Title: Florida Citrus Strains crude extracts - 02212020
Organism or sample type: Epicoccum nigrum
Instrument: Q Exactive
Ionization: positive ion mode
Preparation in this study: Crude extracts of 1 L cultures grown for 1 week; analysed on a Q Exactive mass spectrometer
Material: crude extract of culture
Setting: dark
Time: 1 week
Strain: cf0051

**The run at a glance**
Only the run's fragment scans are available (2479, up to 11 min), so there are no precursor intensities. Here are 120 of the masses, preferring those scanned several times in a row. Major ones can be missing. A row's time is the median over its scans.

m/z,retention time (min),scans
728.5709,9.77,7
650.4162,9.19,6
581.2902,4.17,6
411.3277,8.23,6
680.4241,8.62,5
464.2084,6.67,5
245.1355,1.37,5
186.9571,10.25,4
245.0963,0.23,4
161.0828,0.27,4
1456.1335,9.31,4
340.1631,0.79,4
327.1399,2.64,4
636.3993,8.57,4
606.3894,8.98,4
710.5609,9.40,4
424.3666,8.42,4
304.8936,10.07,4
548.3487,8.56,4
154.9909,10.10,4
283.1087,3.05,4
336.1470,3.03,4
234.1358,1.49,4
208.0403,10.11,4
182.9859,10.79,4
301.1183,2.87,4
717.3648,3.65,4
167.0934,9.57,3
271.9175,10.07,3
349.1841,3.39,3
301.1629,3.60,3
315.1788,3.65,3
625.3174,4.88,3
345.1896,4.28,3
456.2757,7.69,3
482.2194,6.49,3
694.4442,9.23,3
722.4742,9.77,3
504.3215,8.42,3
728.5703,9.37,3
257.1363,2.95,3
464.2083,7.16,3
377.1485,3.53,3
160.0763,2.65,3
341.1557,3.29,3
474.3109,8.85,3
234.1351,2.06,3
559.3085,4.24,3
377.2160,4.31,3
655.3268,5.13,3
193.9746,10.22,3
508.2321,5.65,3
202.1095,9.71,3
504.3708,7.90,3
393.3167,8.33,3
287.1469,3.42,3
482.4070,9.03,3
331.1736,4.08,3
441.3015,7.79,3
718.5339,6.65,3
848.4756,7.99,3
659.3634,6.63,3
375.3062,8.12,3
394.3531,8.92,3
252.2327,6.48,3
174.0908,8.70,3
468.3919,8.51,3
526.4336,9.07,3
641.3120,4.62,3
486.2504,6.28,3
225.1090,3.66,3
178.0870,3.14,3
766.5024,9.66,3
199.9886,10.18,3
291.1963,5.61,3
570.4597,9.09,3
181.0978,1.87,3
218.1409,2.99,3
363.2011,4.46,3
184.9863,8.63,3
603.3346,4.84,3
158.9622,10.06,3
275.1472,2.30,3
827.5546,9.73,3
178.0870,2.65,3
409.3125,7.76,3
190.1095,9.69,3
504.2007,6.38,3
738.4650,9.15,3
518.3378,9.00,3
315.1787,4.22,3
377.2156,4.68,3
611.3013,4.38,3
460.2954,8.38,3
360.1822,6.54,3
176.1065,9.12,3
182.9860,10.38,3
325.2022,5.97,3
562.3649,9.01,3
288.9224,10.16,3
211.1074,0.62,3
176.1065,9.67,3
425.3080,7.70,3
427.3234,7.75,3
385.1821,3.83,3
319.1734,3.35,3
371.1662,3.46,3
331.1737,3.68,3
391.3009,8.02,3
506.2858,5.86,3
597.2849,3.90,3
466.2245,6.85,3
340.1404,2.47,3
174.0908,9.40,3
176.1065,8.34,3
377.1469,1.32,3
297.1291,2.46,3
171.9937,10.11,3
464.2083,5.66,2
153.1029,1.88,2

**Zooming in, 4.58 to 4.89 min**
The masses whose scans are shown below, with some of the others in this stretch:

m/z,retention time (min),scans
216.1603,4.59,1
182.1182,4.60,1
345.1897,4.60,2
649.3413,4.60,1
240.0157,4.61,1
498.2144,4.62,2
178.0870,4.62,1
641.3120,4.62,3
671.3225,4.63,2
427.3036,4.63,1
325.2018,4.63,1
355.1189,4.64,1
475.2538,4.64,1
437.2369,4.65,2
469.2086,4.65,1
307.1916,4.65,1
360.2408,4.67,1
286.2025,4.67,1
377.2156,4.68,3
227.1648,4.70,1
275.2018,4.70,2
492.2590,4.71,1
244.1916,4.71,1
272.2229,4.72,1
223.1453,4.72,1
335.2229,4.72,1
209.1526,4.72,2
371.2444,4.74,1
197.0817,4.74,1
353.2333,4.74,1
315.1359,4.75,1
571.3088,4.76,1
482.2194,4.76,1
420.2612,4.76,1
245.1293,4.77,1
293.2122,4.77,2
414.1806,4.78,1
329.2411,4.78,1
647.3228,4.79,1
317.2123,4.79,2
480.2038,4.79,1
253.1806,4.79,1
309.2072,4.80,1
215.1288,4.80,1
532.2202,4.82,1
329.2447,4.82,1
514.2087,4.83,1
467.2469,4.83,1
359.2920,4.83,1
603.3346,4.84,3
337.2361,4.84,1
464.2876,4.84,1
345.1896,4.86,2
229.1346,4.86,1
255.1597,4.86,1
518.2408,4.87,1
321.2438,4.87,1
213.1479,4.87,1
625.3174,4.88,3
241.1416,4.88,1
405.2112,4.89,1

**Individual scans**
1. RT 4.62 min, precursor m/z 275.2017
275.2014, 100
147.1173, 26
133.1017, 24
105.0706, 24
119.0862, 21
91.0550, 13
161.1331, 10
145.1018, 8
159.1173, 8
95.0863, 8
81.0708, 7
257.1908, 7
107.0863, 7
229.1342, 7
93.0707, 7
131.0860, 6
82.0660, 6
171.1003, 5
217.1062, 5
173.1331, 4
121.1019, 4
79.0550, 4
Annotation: Ion formula C18H27O2+; adduct and structure open.
Peak assignments:
m/z 79.0550 C6H7+ (C12H20O2 lost)
m/z 81.0708 C6H9+ (C12H18O2 lost)
m/z 91.0550 C7H7+ (C11H20O2 lost)
m/z 93.0707 C7H9+ (C11H18O2 lost)
m/z 95.0863 C7H11+ (C11H16O2 lost)
m/z 105.0706 C8H9+ (C10H18O2 lost)
m/z 107.0863 C8H11+ (C10H16O2 lost)
m/z 119.0862 C9H11+ (C9H16O2 lost)
m/z 121.1019 C9H13+ (C9H14O2 lost)
m/z 131.0860 C10H11+ (C8H16O2 lost)
m/z 133.1017 C10H13+ (C8H14O2 lost)
m/z 145.1018 C11H13+ (C7H14O2 lost)
m/z 147.1173 C11H15+ (C7H12O2 lost)
m/z 159.1173 C12H15+ (C6H12O2 lost)
m/z 161.1331 C12H17+ (C6H10O2 lost)
m/z 173.1331 C13H17+ (C5H10O2 lost)
m/z 257.1908 C18H25O+ (H2O lost)
m/z 275.2014 precursor

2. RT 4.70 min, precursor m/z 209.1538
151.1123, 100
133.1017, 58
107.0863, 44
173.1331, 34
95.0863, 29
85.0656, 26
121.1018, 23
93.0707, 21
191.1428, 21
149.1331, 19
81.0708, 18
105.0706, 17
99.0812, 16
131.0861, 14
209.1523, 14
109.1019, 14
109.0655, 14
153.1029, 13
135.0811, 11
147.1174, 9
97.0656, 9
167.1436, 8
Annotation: Ion formula C13H21O2+; adduct and structure open.
Peak assignments:
m/z 81.0708 C6H9+ (C7H12O2 lost)
m/z 85.0656 C5H9O+ (C8H12O lost)
m/z 93.0707 C7H9+ (C6H12O2 lost)
m/z 95.0863 C7H11+ (C6H10O2 lost)
m/z 97.0656 C6H9O+ (C7H12O lost)
m/z 99.0812 C6H11O+ (C7H10O lost)
m/z 105.0706 C8H9+ (C5H12O2 lost)
m/z 107.0863 C8H11+ (C5H10O2 lost)
m/z 109.0655 C7H9O+ (C6H12O lost)
m/z 109.1019 C8H13+ (C5H8O2 lost)
m/z 121.1018 C9H13+ (C4H8O2 lost)
m/z 131.0861 C10H11+
m/z 133.1017 C10H13+ (C3H8O2 lost)
m/z 135.0811 C9H11O+ (C4H10O lost)
m/z 147.1174 C11H15+ (C2H6O2 lost)
m/z 149.1331 C11H17+ (C2H4O2 lost)
m/z 151.1123 C10H15O+ (C3H6O lost)
m/z 167.1436 C11H19O+ (C2H2O lost)
m/z 173.1331 C13H17+ (2 H2O lost)
m/z 209.1523 precursor

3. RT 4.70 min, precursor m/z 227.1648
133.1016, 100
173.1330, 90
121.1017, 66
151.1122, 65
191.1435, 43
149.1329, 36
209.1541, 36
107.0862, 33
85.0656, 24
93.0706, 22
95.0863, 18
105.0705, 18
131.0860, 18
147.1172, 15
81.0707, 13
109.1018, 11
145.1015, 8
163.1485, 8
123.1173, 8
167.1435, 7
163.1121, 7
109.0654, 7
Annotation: Ion C13H23O3+, likely [M+H]+ of C13H22O3; structure open.
Peak assignments:
m/z 81.0707 C6H9+ (C7H14O3 lost)
m/z 85.0656 C5H9O+ (C8H14O2 lost)
m/z 93.0706 C7H9+ (C6H14O3 lost)
m/z 95.0863 C7H11+ (C6H12O3 lost)
m/z 105.0705 C8H9+
m/z 107.0862 C8H11+ (C5H12O3 lost)
m/z 109.0654 C7H9O+ (C6H14O2 lost)
m/z 109.1018 C8H13+ (C5H10O3 lost)
m/z 121.1017 C9H13+ (C4H10O3 lost)
m/z 123.1173 C9H15+ (C4H8O3 lost)
m/z 131.0860 C10H11+
m/z 133.1016 C10H13+
m/z 145.1015 C11H13+
m/z 147.1172 C11H15+
m/z 149.1329 C11H17+ (C2H6O3 lost)
m/z 151.1122 C10H15O+ (C3H8O2 lost)
m/z 163.1121 C11H15O+
m/z 163.1485 C12H19+ (CH2O2 + H2O lost)
m/z 167.1435 C11H19O+ (C2H4O2 lost)
m/z 173.1330 C13H17+ (3 H2O lost)
m/z 191.1435 C13H19O+ (2 H2O lost)
m/z 209.1541 C13H21O2+ (H2O lost)

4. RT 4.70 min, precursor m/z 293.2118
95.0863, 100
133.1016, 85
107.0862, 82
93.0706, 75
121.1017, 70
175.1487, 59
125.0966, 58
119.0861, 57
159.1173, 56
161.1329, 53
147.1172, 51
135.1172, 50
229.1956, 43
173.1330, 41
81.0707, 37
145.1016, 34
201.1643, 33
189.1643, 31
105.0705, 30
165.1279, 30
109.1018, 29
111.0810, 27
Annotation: Ion formula C18H29O3+; adduct and structure open. Class: Fatty Acyls.
Peak assignments:
m/z 81.0707 C6H9+
m/z 93.0706 C7H9+
m/z 95.0863 C7H11+ (C11H18O3 lost)
m/z 105.0705 C8H9+ (C10H20O3 lost)
m/z 107.0862 C8H11+ (C10H18O3 lost)
m/z 109.1018 C8H13+ (C10H16O3 lost)
m/z 111.0810 C7H11O+ (C11H18O2 lost)
m/z 119.0861 C9H11+ (C9H18O3 lost)
m/z 121.1017 C9H13+ (C9H16O3 lost)
m/z 125.0966 C8H13O+ (C10H16O2 lost)
m/z 133.1016 C10H13+ (C8H16O3 lost)
m/z 135.1172 C10H15+ (C8H14O3 lost)
m/z 145.1016 C11H13+ (C7H16O3 lost)
m/z 147.1172 C11H15+ (C7H14O3 lost)
m/z 159.1173 C12H15+ (C6H14O3 lost)
m/z 161.1329 C12H17+ (C6H12O3 lost)
m/z 165.1279 C11H17O+ (C7H12O2 lost)
m/z 173.1330 C13H17+ (C5H12O3 lost)
m/z 175.1487 C13H19+ (C5H10O3 lost)
m/z 189.1643 C14H21+ (C4H8O3 lost)
m/z 201.1643 C15H21+ (C3H8O3 lost)
m/z 229.1956 C17H25+ (CH2O2 + H2O lost)

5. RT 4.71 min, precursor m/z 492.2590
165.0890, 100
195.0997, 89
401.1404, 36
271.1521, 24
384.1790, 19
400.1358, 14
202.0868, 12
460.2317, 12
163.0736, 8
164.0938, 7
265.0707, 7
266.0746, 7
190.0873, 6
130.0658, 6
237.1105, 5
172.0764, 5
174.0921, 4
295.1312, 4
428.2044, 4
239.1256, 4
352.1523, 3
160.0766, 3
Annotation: Fragments with one fitting formula: 164.0938 C7H10N5+, 130.0658 C9H8N+.

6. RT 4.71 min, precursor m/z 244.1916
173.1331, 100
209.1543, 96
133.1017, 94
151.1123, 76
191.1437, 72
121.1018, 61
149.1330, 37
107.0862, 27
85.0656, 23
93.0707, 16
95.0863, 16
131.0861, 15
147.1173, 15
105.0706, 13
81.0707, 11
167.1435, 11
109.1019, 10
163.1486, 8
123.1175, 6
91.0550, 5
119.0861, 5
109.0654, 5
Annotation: Comes out with scan 3, and the two masses fit one molecule, C13H22O3, as [M+H]+ there and [M+NH4]+ here. That would make the ion C13H26NO3+.
Peak assignments:
m/z 81.0707 C6H9+ (C7H17NO3 lost)
m/z 85.0656 C5H9O+ (C8H17NO2 lost)
m/z 91.0550 C7H7+
m/z 93.0707 C7H9+
m/z 95.0863 C7H11+ (C6H15NO3 lost)
m/z 105.0706 C8H9+
m/z 107.0862 C8H11+
m/z 109.0654 C7H9O+
m/z 109.1019 C8H13+ (C5H13NO3 lost)
m/z 119.0861 C9H11+
m/z 121.1018 C9H13+
m/z 123.1175 C9H15+ (C4H11NO3 lost)
m/z 131.0861 C10H11+
m/z 133.1017 C10H13+
m/z 147.1173 C11H15+
m/z 149.1330 C11H17+
m/z 151.1123 C10H15O+
m/z 163.1486 C12H19+
m/z 167.1435 C11H19O+ (C2H7NO2 lost)
m/z 173.1331 C13H17+
m/z 191.1437 C13H19O+ (2 H2O + NH3 lost)
m/z 209.1543 C13H21O2+ (H2O + NH3 lost)

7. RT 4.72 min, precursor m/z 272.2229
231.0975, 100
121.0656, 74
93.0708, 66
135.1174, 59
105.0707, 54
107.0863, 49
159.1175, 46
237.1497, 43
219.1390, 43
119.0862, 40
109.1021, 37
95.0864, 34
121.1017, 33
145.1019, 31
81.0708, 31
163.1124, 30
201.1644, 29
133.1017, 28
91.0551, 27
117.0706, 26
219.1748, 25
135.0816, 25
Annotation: Ion C15H30NO3+, likely [M+NH4]+ of C15H26O3; structure open.
Peak assignments:
m/z 81.0708 C6H9+ (C9H21NO3 lost)
m/z 91.0551 C7H7+
m/z 93.0708 C7H9+
m/z 95.0864 C7H11+ (C8H19NO3 lost)
m/z 105.0707 C8H9+
m/z 107.0863 C8H11+
m/z 109.1021 C8H13+ (C7H17NO3 lost)
m/z 117.0706 C9H9+
m/z 119.0862 C9H11+
m/z 121.0656 C8H9O+
m/z 121.1017 C9H13+
m/z 133.1017 C10H13+
m/z 135.0816 C9H11O+
m/z 135.1174 C10H15+
m/z 145.1019 C11H13+
m/z 159.1175 C12H15+
m/z 201.1644 C15H21+
m/z 219.1748 C15H23O+ (2 H2O + NH3 lost)

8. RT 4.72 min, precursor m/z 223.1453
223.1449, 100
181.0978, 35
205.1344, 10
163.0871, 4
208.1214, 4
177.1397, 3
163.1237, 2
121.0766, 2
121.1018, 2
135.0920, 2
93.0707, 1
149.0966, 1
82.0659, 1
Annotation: Ion formula C12H19N2O2+; adduct and structure open.
Peak assignments:
m/z 93.0707 C7H9+ (C5H10N2O2 lost)
m/z 121.0766 C7H9N2+ (C5H10O2 lost)
m/z 121.1018 C9H13+ (C3H6N2O2 lost)
m/z 135.0920 C8H11N2+ (C4H8O2 lost)
m/z 163.0871 C9H11N2O+ (C3H8O lost)
m/z 163.1237 C10H15N2+ (C2H4O2 lost)
m/z 177.1397 C11H17N2+ (CH2O2 lost)
m/z 181.0978 C9H13N2O2+ (C3H6 lost)
m/z 205.1344 C12H17N2O+ (H2O lost)
m/z 208.1214 C11H16N2O2+•
m/z 223.1449 precursor

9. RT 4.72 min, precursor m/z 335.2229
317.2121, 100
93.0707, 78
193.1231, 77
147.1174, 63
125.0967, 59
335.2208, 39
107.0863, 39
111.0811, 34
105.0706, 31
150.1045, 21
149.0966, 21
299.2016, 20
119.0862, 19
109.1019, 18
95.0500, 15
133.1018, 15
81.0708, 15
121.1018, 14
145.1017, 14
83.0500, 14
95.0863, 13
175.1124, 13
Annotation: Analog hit: FA 18:2;O3 | [M+H-2H2O]+ | delta +42.0106 | +C2H2O. That gives C20H31O4+. Treat the relationship as a lead only.
Peak assignments:
m/z 81.0708 C6H9+
m/z 93.0707 C7H9+
m/z 95.0500 C6H7O+
m/z 95.0863 C7H11+
m/z 105.0706 C8H9+
m/z 107.0863 C8H11+
m/z 109.1019 C8H13+
m/z 111.0811 C7H11O+
m/z 119.0862 C9H11+
m/z 121.1018 C9H13+
m/z 125.0967 C8H13O+
m/z 133.1018 C10H13+
m/z 145.1017 C11H13+ (C9H18O4 lost)
m/z 147.1174 C11H15+ (C9H16O4 lost)
m/z 149.0966 C10H13O+ (C10H18O3 lost)
m/z 175.1124 C12H15O+ (C8H16O3 lost)
m/z 193.1231 C12H17O2+ (C8H14O2 lost)
m/z 299.2016 C20H27O2+ (2 H2O lost)
m/z 317.2121 C20H29O3+ (H2O lost)
m/z 335.2208 precursor

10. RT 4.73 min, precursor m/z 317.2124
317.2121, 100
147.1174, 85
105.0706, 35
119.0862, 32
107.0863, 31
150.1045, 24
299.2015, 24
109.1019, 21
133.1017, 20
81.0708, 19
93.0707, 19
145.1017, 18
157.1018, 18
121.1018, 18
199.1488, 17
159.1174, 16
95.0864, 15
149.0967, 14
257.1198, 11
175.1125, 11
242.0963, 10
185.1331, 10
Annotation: Ion formula C20H29O3+; adduct and structure open.
Peak assignments:
m/z 81.0708 C6H9+
m/z 93.0707 C7H9+
m/z 95.0864 C7H11+
m/z 105.0706 C8H9+
m/z 107.0863 C8H11+
m/z 109.1019 C8H13+
m/z 119.0862 C9H11+ (C11H18O3 lost)
m/z 121.1018 C9H13+ (C11H16O3 lost)
m/z 133.1017 C10H13+ (C10H16O3 lost)
m/z 145.1017 C11H13+ (C9H16O3 lost)
m/z 147.1174 C11H15+ (C9H14O3 lost)
m/z 149.0967 C10H13O+ (C10H16O2 lost)
m/z 150.1045 C10H14O+•
m/z 157.1018 C12H13+ (C8H16O3 lost)
m/z 159.1174 C12H15+ (C8H14O3 lost)
m/z 175.1125 C12H15O+ (C8H14O2 lost)
m/z 185.1331 C14H17+ (C6H12O3 lost)
m/z 199.1488 C15H19+ (C5H10O3 lost)
m/z 299.2015 C20H27O2+ (H2O lost)
m/z 317.2121 precursor

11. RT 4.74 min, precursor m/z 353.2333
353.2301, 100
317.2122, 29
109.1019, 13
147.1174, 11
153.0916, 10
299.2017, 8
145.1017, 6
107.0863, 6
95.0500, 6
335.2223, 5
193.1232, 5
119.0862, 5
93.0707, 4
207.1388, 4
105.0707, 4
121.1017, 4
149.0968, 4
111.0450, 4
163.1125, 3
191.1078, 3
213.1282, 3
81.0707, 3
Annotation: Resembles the [M+H-H2O]+ spectrum of FA 18:2;O3 (m/z 311.2217); the precursor differs by +C2H2O. That gives C20H33O5+. The link is tentative.
Peak assignments:
m/z 81.0707 C6H9+
m/z 93.0707 C7H9+
m/z 95.0500 C6H7O+
m/z 105.0707 C8H9+
m/z 107.0863 C8H11+
m/z 109.1019 C8H13+
m/z 119.0862 C9H11+
m/z 121.1017 C9H13+
m/z 145.1017 C11H13+
m/z 147.1174 C11H15+
m/z 149.0968 C10H13O+
m/z 153.0916 C9H13O2+
m/z 163.1125 C11H15O+ (C9H18O4 lost)
m/z 191.1078 C12H15O2+ (C8H18O3 lost)
m/z 193.1232 C12H17O2+ (C8H16O3 lost)
m/z 207.1388 C13H19O2+ (C7H14O3 lost)
m/z 299.2017 C20H27O2+ (3 H2O lost)
m/z 317.2122 C20H29O3+ (2 H2O lost)
m/z 335.2223 C20H31O4+ (H2O lost)
m/z 353.2301 precursor

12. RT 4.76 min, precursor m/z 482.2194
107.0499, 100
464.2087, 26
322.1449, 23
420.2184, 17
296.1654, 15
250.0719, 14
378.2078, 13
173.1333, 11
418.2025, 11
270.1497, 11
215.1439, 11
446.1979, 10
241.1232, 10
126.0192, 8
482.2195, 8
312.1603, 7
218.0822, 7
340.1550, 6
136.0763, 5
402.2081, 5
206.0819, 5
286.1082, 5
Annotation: Ion formula C27H32NO7+; adduct and structure open.
Peak assignments:
m/z 107.0499 C7H7O+
m/z 126.0192 C5H4NO3+
m/z 136.0763 C8H10NO+
m/z 173.1333 C13H17+
m/z 206.0819 C11H12NO3+
m/z 215.1439 C15H19O+
m/z 218.0822 C12H12NO3+
m/z 241.1232 C16H17O2+
m/z 250.0719 C12H12NO5+
m/z 270.1497 C17H20NO2+
m/z 286.1082 C16H16NO4+ (C11H16O3 lost)
m/z 296.1654 C19H22NO2+ (C8H10O5 lost)
m/z 312.1603 C19H22NO3+ (C8H10O4 lost)
m/z 322.1449 C20H20NO3+ (C7H12O4 lost)
m/z 340.1550 C20H22NO4+ (C7H10O3 lost)
m/z 378.2078 C24H28NO3+ (C3H4O4 lost)
m/z 402.2081 C26H28NO3+ (CH4O4 lost)
m/z 418.2025 C26H28NO4+ (CH2O2 + H2O lost)
m/z 420.2184 C26H30NO4+ (CH2O3 lost)
m/z 446.1979 C27H28NO5+ (2 H2O lost)
m/z 464.2087 C27H30NO6+ (H2O lost)
m/z 482.2195 precursor

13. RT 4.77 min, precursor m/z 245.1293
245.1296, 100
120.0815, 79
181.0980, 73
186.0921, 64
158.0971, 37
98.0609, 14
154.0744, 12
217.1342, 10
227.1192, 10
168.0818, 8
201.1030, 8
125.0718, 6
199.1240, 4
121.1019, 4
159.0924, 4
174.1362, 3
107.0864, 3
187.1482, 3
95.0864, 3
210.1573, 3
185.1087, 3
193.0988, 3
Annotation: Ion formula C14H17N2O2+; adduct and structure open.
Peak assignments:
m/z 98.0609 C5H8NO+ (C9H9NO lost)
m/z 120.0815 C8H10N+ (C6H7NO2 lost)
m/z 121.1019 C9H13+ (C5H4N2O2 lost)
m/z 125.0718 C6H9N2O+ (C8H8O lost)
m/z 154.0744 C7H10N2O2+•
m/z 158.0971 C11H12N+ (C3H5NO2 lost)
m/z 159.0924 C10H11N2+ (C4H6O2 lost)
m/z 168.0818 C12H10N+ (C2H7NO2 lost)
m/z 181.0980 C9H13N2O2+ (C5H4 lost)
m/z 186.0921 C12H12NO+ (C2H5NO lost)
m/z 199.1240 C13H15N2+ (CH2O2 lost)
m/z 201.1030 C12H13N2O+ (C2H4O lost)
m/z 217.1342 C13H17N2O+ (CO lost)
m/z 227.1192 C14H15N2O+ (H2O lost)
m/z 245.1296 precursor

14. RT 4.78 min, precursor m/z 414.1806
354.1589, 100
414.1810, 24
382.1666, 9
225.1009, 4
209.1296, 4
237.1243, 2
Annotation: Tentative composition C23H25N3NaO3+.
Peak assignments:
m/z 209.1296 C11H17N2O2+
m/z 225.1009 C12H14N2NaO+ (C11H11NO2 lost)
m/z 354.1589 C21H21N3NaO+ (C2H4O2 lost)
m/z 414.1810 precursor

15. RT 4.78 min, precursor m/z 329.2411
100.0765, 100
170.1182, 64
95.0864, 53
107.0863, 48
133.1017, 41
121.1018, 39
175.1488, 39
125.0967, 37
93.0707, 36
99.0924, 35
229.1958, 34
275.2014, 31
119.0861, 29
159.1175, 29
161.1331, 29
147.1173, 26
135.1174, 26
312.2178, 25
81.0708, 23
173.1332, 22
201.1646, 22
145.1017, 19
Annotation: Fragments with one fitting formula: 125.0967 C8H13O+, 121.1018 C9H13+, 119.0861 C9H11+, 107.0863 C8H11+, 100.0765 C5H10NO+, 99.0924 C5H11N2+, 95.0864 C7H11+, 93.0707 C7H9+, 81.0708 C6H9+.

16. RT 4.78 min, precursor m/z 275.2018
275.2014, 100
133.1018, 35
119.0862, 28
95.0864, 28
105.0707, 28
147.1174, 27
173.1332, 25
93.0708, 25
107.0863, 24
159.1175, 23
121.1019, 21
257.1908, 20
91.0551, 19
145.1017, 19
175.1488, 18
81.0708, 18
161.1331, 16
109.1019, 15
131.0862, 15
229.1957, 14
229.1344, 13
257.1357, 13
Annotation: Ion formula C18H27O2+; adduct and structure open. Class: Fatty Acyls.
Peak assignments:
m/z 81.0708 C6H9+ (C12H18O2 lost)
m/z 91.0551 C7H7+ (C11H20O2 lost)
m/z 93.0708 C7H9+ (C11H18O2 lost)
m/z 95.0864 C7H11+ (C11H16O2 lost)
m/z 105.0707 C8H9+ (C10H18O2 lost)
m/z 107.0863 C8H11+ (C10H16O2 lost)
m/z 109.1019 C8H13+ (C10H14O2 lost)
m/z 119.0862 C9H11+ (C9H16O2 lost)
m/z 121.1019 C9H13+ (C9H14O2 lost)
m/z 131.0862 C10H11+ (C8H16O2 lost)
m/z 133.1018 C10H13+ (C8H14O2 lost)
m/z 145.1017 C11H13+ (C7H14O2 lost)
m/z 147.1174 C11H15+ (C7H12O2 lost)
m/z 159.1175 C12H15+ (C6H12O2 lost)
m/z 161.1331 C12H17+ (C6H10O2 lost)
m/z 173.1332 C13H17+ (C5H10O2 lost)
m/z 175.1488 C13H19+ (C5H8O2 lost)
m/z 229.1957 C17H25+ (CH2O2 lost)
m/z 257.1908 C18H25O+ (H2O lost)
m/z 275.2014 precursor

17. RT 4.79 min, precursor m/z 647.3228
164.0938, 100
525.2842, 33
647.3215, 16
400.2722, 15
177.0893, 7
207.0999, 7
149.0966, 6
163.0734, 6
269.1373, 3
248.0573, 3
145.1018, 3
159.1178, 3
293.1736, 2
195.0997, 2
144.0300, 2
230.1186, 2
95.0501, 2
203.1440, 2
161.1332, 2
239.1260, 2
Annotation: Fragments with one fitting formula: 164.0938 C7H10N5+, 149.0966 C10H13O+.

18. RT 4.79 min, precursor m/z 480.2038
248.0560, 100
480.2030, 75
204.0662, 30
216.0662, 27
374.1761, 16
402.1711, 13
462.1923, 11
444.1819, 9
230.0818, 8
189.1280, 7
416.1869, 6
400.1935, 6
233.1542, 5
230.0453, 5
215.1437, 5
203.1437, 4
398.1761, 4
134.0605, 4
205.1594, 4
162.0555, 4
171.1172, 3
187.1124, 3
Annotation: Ion C27H30NO7+, likely [M+H]+ of C27H29NO7; structure open.
Peak assignments:
m/z 189.1280 C13H17O+
m/z 203.1437 C14H19O+
m/z 204.0662 C11H10NO3+
m/z 215.1437 C15H19O+
m/z 216.0662 C12H10NO3+
m/z 230.0453 C12H8NO4+
m/z 230.0818 C13H12NO3+
m/z 233.1542 C15H21O2+
m/z 248.0560 C12H10NO5+
m/z 374.1761 C24H24NO3+ (C3H6O4 lost)
m/z 400.1935 C26H26NO3+ (CH4O4 lost)
m/z 402.1711 C25H24NO4+ (C2H6O3 lost)
m/z 416.1869 C26H26NO4+ (CH2O2 + H2O lost)
m/z 444.1819 C27H26NO5+ (2 H2O lost)
m/z 462.1923 C27H28NO6+ (H2O lost)
m/z 480.2030 precursor

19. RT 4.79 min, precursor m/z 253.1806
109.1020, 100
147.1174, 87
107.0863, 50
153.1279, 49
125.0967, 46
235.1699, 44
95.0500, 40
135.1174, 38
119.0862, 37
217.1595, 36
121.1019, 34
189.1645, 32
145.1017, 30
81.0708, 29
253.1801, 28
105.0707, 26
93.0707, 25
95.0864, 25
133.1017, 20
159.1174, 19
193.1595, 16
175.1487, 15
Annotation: Ion formula C15H25O3+; adduct and structure open.
Peak assignments:
m/z 81.0708 C6H9+ (C9H16O3 lost)
m/z 93.0707 C7H9+ (C8H16O3 lost)
m/z 95.0500 C6H7O+ (C9H18O2 lost)
m/z 95.0864 C7H11+ (C8H14O3 lost)
m/z 105.0707 C8H9+ (C7H16O3 lost)
m/z 107.0863 C8H11+ (C7H14O3 lost)
m/z 109.1020 C8H13+ (C7H12O3 lost)
m/z 119.0862 C9H11+ (C6H14O3 lost)
m/z 121.1019 C9H13+ (C6H12O3 lost)
m/z 125.0967 C8H13O+ (C7H12O2 lost)
m/z 133.1017 C10H13+ (C5H12O3 lost)
m/z 135.1174 C10H15+ (C5H10O3 lost)
m/z 147.1174 C11H15+ (C4H10O3 lost)
m/z 153.1279 C10H17O+ (C5H8O2 lost)
m/z 159.1174 C12H15+
m/z 175.1487 C13H19+ (C2H6O3 lost)
m/z 189.1645 C14H21+ (CH2O2 + H2O lost)
m/z 193.1595 C13H21O+ (C2H4O2 lost)
m/z 217.1595 C15H21O+ (2 H2O lost)
m/z 235.1699 C15H23O2+ (H2O lost)
m/z 253.1801 precursor

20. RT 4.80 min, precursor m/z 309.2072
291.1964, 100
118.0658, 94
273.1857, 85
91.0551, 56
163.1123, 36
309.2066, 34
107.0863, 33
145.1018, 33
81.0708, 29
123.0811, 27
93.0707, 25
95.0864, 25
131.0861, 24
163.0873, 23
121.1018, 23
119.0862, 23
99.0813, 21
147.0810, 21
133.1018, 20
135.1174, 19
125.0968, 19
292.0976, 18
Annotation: Ion formula C18H29O4+; adduct and structure open.
Peak assignments:
m/z 81.0708 C6H9+
m/z 91.0551 C7H7+
m/z 93.0707 C7H9+
m/z 95.0864 C7H11+
m/z 99.0813 C6H11O+
m/z 107.0863 C8H11+
m/z 119.0862 C9H11+ (C9H18O4 lost)
m/z 121.1018 C9H13+ (C9H16O4 lost)
m/z 123.0811 C8H11O+ (C10H18O3 lost)
m/z 125.0968 C8H13O+ (C10H16O3 lost)
m/z 131.0861 C10H11+ (C8H18O4 lost)
m/z 133.1018 C10H13+ (C8H16O4 lost)
m/z 135.1174 C10H15+ (C8H14O4 lost)
m/z 145.1018 C11H13+ (C7H16O4 lost)
m/z 147.0810 C10H11O+ (C8H18O3 lost)
m/z 163.1123 C11H15O+ (C7H14O3 lost)
m/z 273.1857 C18H25O2+ (2 H2O lost)
m/z 291.1964 C18H27O3+ (H2O lost)
m/z 309.2066 precursor

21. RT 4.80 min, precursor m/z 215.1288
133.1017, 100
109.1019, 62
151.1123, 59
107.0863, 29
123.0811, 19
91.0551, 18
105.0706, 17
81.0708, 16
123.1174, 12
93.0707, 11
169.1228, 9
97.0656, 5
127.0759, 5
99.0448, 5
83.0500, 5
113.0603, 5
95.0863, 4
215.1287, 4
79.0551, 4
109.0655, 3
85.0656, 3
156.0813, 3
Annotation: Level 3: C11H18O4 | [M+H]+ | 2-Undecenedioic acid or isomer | O=C(O)C=CCCCCCCCC(=O)O. (Lipids and lipid-like molecules > Fatty Acyls).
Peak assignments:
m/z 79.0551 C6H7+ (C5H12O4 lost)
m/z 81.0708 C6H9+ (C5H10O4 lost)
m/z 83.0500 C5H7O+ (C6H12O3 lost)
m/z 85.0656 C5H9O+ (C6H10O3 lost)
m/z 91.0551 C7H7+
m/z 93.0707 C7H9+ (C4H10O4 lost)
m/z 105.0706 C8H9+
m/z 107.0863 C8H11+ (C3H8O4 lost)
m/z 109.0655 C7H9O+ (C4H10O3 lost)
m/z 109.1019 C8H13+ (C3H6O4 lost)
m/z 113.0603 C6H9O2+ (C5H10O2 lost)
m/z 123.1174 C9H15+ (C2H4O4 lost)
m/z 133.1017 C10H13+
m/z 151.1123 C10H15O+ (CH2O2 + H2O lost)
m/z 215.1287 precursor

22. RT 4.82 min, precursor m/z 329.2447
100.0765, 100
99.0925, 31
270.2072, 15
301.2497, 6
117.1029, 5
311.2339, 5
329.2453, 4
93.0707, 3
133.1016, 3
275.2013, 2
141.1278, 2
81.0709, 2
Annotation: Ion C17H33N2O4+, likely [M+H]+ of C17H32N2O4; structure open.
Peak assignments:
m/z 99.0925 C5H11N2+
m/z 100.0765 C5H10NO+
m/z 117.1029 C5H13N2O+
m/z 270.2072 C15H28NO3+ (C2H5NO lost)
m/z 301.2497 C16H33N2O3+ (CO lost)
m/z 311.2339 C17H31N2O3+ (H2O lost)
m/z 329.2453 precursor

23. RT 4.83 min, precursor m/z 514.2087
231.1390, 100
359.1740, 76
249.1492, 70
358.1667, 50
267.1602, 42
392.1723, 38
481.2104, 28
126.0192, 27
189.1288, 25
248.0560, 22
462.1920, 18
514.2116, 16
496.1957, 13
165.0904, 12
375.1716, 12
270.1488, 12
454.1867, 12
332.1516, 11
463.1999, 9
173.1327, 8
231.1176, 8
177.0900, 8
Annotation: Ion formula C27H32NO9+; adduct and structure open. This ion alone may not settle the call.
Peak assignments:
m/z 126.0192 C5H4NO3+
m/z 173.1327 C13H17+
m/z 189.1288 C13H17O+
m/z 231.1176 C18H15+
m/z 231.1390 C15H19O2+
m/z 248.0560 C12H10NO5+
m/z 249.1492 C15H21O3+
m/z 267.1602 C15H23O4+
m/z 270.1488 C14H22O5+•
m/z 332.1516 C18H22NO5+ (C9H10O4 lost)
m/z 358.1667 C20H24NO5+ (C7H8O4 lost)
m/z 359.1740 C20H25NO5+•
m/z 392.1723 C20H26NO7+ (C7H6O2 lost)
m/z 454.1867 C25H28NO7+ (C2H4O2 lost)
m/z 514.2116 precursor

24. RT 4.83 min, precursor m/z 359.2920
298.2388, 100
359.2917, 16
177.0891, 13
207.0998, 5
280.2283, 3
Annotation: Formula candidates: C19H39N2O4+, score 0.51. If right, neutral C19H38N2O4, [M+H]+.

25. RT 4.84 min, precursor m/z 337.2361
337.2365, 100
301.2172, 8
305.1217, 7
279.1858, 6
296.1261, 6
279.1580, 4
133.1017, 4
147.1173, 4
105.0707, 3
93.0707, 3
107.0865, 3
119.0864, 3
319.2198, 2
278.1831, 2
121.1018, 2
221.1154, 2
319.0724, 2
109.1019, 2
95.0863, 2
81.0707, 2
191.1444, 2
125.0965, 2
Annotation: Tentative composition C18H34NaO4+. The call may need more than this one scan.
Peak assignments:
m/z 81.0707 C6H9+
m/z 93.0707 C7H9+
m/z 95.0863 C7H11+
m/z 105.0707 C8H9+
m/z 107.0865 C8H11+
m/z 109.1019 C8H13+
m/z 119.0864 C9H11+
m/z 121.1018 C9H13+
m/z 125.0965 C8H13O+
m/z 133.1017 C10H13+
m/z 147.1173 C11H15+
m/z 221.1154 C11H18NaO3+ (C7H16O lost)
m/z 279.1580 C14H24NaO4+ (C4H10 lost)
m/z 337.2365 precursor

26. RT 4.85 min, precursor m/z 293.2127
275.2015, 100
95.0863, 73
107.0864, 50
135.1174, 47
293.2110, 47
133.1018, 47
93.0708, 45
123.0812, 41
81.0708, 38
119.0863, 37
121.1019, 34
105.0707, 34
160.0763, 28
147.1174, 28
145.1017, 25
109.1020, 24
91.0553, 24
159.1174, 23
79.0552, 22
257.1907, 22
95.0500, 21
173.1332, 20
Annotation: Ion formula C18H29O3+; adduct and structure open. Class: Fatty Acyls.
Peak assignments:
m/z 79.0552 C6H7+
m/z 81.0708 C6H9+
m/z 91.0553 C7H7+
m/z 93.0708 C7H9+
m/z 95.0500 C6H7O+ (C12H22O2 lost)
m/z 95.0863 C7H11+ (C11H18O3 lost)
m/z 105.0707 C8H9+ (C10H20O3 lost)
m/z 107.0864 C8H11+ (C10H18O3 lost)
m/z 109.1020 C8H13+ (C10H16O3 lost)
m/z 119.0863 C9H11+ (C9H18O3 lost)
m/z 121.1019 C9H13+ (C9H16O3 lost)
m/z 123.0812 C8H11O+ (C10H18O2 lost)
m/z 133.1018 C10H13+ (C8H16O3 lost)
m/z 135.1174 C10H15+ (C8H14O3 lost)
m/z 145.1017 C11H13+ (C7H16O3 lost)
m/z 147.1174 C11H15+ (C7H14O3 lost)
m/z 159.1174 C12H15+ (C6H14O3 lost)
m/z 173.1332 C13H17+ (C5H12O3 lost)
m/z 257.1907 C18H25O+ (2 H2O lost)
m/z 275.2015 C18H27O2+ (H2O lost)
m/z 293.2110 precursor

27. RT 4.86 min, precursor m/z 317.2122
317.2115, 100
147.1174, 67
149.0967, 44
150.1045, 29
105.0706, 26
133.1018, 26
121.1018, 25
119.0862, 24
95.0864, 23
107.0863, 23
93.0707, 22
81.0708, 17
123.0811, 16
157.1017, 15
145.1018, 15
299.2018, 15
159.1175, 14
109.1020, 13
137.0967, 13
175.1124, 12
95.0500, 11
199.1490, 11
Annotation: Ion C20H29O3+, likely [M+H]+ of C20H28O3; structure open.
Peak assignments:
m/z 81.0708 C6H9+
m/z 93.0707 C7H9+
m/z 95.0500 C6H7O+
m/z 95.0864 C7H11+
m/z 105.0706 C8H9+
m/z 107.0863 C8H11+
m/z 109.1020 C8H13+
m/z 119.0862 C9H11+ (C11H18O3 lost)
m/z 121.1018 C9H13+ (C11H16O3 lost)
m/z 123.0811 C8H11O+ (C12H18O2 lost)
m/z 133.1018 C10H13+ (C10H16O3 lost)
m/z 137.0967 C9H13O+ (C11H16O2 lost)
m/z 145.1018 C11H13+ (C9H16O3 lost)
m/z 147.1174 C11H15+ (C9H14O3 lost)
m/z 149.0967 C10H13O+ (C10H16O2 lost)
m/z 150.1045 C10H14O+•
m/z 157.1017 C12H13+ (C8H16O3 lost)
m/z 159.1175 C12H15+ (C8H14O3 lost)
m/z 175.1124 C12H15O+ (C8H14O2 lost)
m/z 199.1490 C15H19+ (C5H10O3 lost)
m/z 299.2018 C20H27O2+ (H2O lost)
m/z 317.2115 precursor

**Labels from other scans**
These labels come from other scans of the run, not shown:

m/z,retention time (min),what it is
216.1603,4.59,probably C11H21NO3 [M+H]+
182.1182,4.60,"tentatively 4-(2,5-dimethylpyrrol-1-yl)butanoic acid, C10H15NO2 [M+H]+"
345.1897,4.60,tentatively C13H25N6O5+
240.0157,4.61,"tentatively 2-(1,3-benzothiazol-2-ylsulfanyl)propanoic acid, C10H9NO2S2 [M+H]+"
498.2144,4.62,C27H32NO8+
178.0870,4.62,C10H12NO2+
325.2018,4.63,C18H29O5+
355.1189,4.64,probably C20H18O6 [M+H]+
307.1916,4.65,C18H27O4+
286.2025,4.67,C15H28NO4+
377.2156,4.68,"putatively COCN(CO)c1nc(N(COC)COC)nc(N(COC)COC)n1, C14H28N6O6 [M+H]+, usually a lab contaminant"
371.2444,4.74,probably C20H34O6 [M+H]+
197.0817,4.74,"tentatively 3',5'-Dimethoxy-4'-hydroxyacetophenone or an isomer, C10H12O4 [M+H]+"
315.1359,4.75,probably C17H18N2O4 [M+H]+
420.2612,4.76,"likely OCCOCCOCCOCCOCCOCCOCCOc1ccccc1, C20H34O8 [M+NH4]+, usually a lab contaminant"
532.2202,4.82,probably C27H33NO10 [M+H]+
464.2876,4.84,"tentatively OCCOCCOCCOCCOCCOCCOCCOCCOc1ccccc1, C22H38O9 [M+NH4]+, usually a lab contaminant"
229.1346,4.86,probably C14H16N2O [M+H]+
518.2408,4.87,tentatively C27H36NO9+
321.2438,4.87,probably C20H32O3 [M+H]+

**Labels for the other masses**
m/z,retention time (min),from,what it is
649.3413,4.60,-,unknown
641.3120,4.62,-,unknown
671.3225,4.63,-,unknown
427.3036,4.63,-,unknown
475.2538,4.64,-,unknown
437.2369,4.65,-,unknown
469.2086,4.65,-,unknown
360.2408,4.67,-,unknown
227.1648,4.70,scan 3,probably C13H22O3 [M+H]+
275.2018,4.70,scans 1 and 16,C18H27O2+
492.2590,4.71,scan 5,unknown
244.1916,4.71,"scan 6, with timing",probably [M+NH4]+ of the molecule that gives 227.1648 (C13H22O3)
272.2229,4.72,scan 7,probably C15H26O3 [M+NH4]+
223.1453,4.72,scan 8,C12H19N2O2+
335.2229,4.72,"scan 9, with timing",probably [M+H-2H2O]+ of the molecule that gives 371.2444 (C20H34O6)
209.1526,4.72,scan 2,C13H21O2+
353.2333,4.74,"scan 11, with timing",probably [M+H-H2O]+ of the molecule that gives 371.2444 (C20H34O6)
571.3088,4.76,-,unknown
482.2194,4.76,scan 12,C27H32NO7+
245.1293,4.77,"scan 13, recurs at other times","C14H17N2O2+ (perhaps background, or a peak's tail)"
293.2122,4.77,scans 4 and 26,C18H29O3+
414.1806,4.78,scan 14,tentatively C23H25N3NaO3+
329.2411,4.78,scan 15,unknown
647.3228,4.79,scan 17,unknown
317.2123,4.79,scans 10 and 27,probably C20H28O3 [M+H]+
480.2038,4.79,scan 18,probably C27H29NO7 [M+H]+
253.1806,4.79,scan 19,C15H25O3+
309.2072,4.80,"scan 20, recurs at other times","C18H29O4+ (perhaps background, or a peak's tail)"
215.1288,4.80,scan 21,"tentatively 2-Undecenedioic acid or an isomer, C11H18O4 [M+H]+"
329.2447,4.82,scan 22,probably C17H32N2O4 [M+H]+
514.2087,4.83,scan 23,probably C27H32NO9+
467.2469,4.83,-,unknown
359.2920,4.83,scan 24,unknown
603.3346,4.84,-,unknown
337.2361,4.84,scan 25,tentatively C18H34NaO4+
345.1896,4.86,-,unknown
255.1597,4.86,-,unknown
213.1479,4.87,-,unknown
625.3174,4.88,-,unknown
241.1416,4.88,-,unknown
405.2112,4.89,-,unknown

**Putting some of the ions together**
- At 4.70 min, 2 masses probably come from one molecule, C13H22O3: 227.1648 [M+H]+ and 244.1916 [M+NH4]+.
- At 4.74 min, 3 masses probably come from one molecule, C20H34O6: 371.2444 [M+H]+, 353.2333 [M+H-H2O]+ and 335.2229 [M+H-2H2O]+.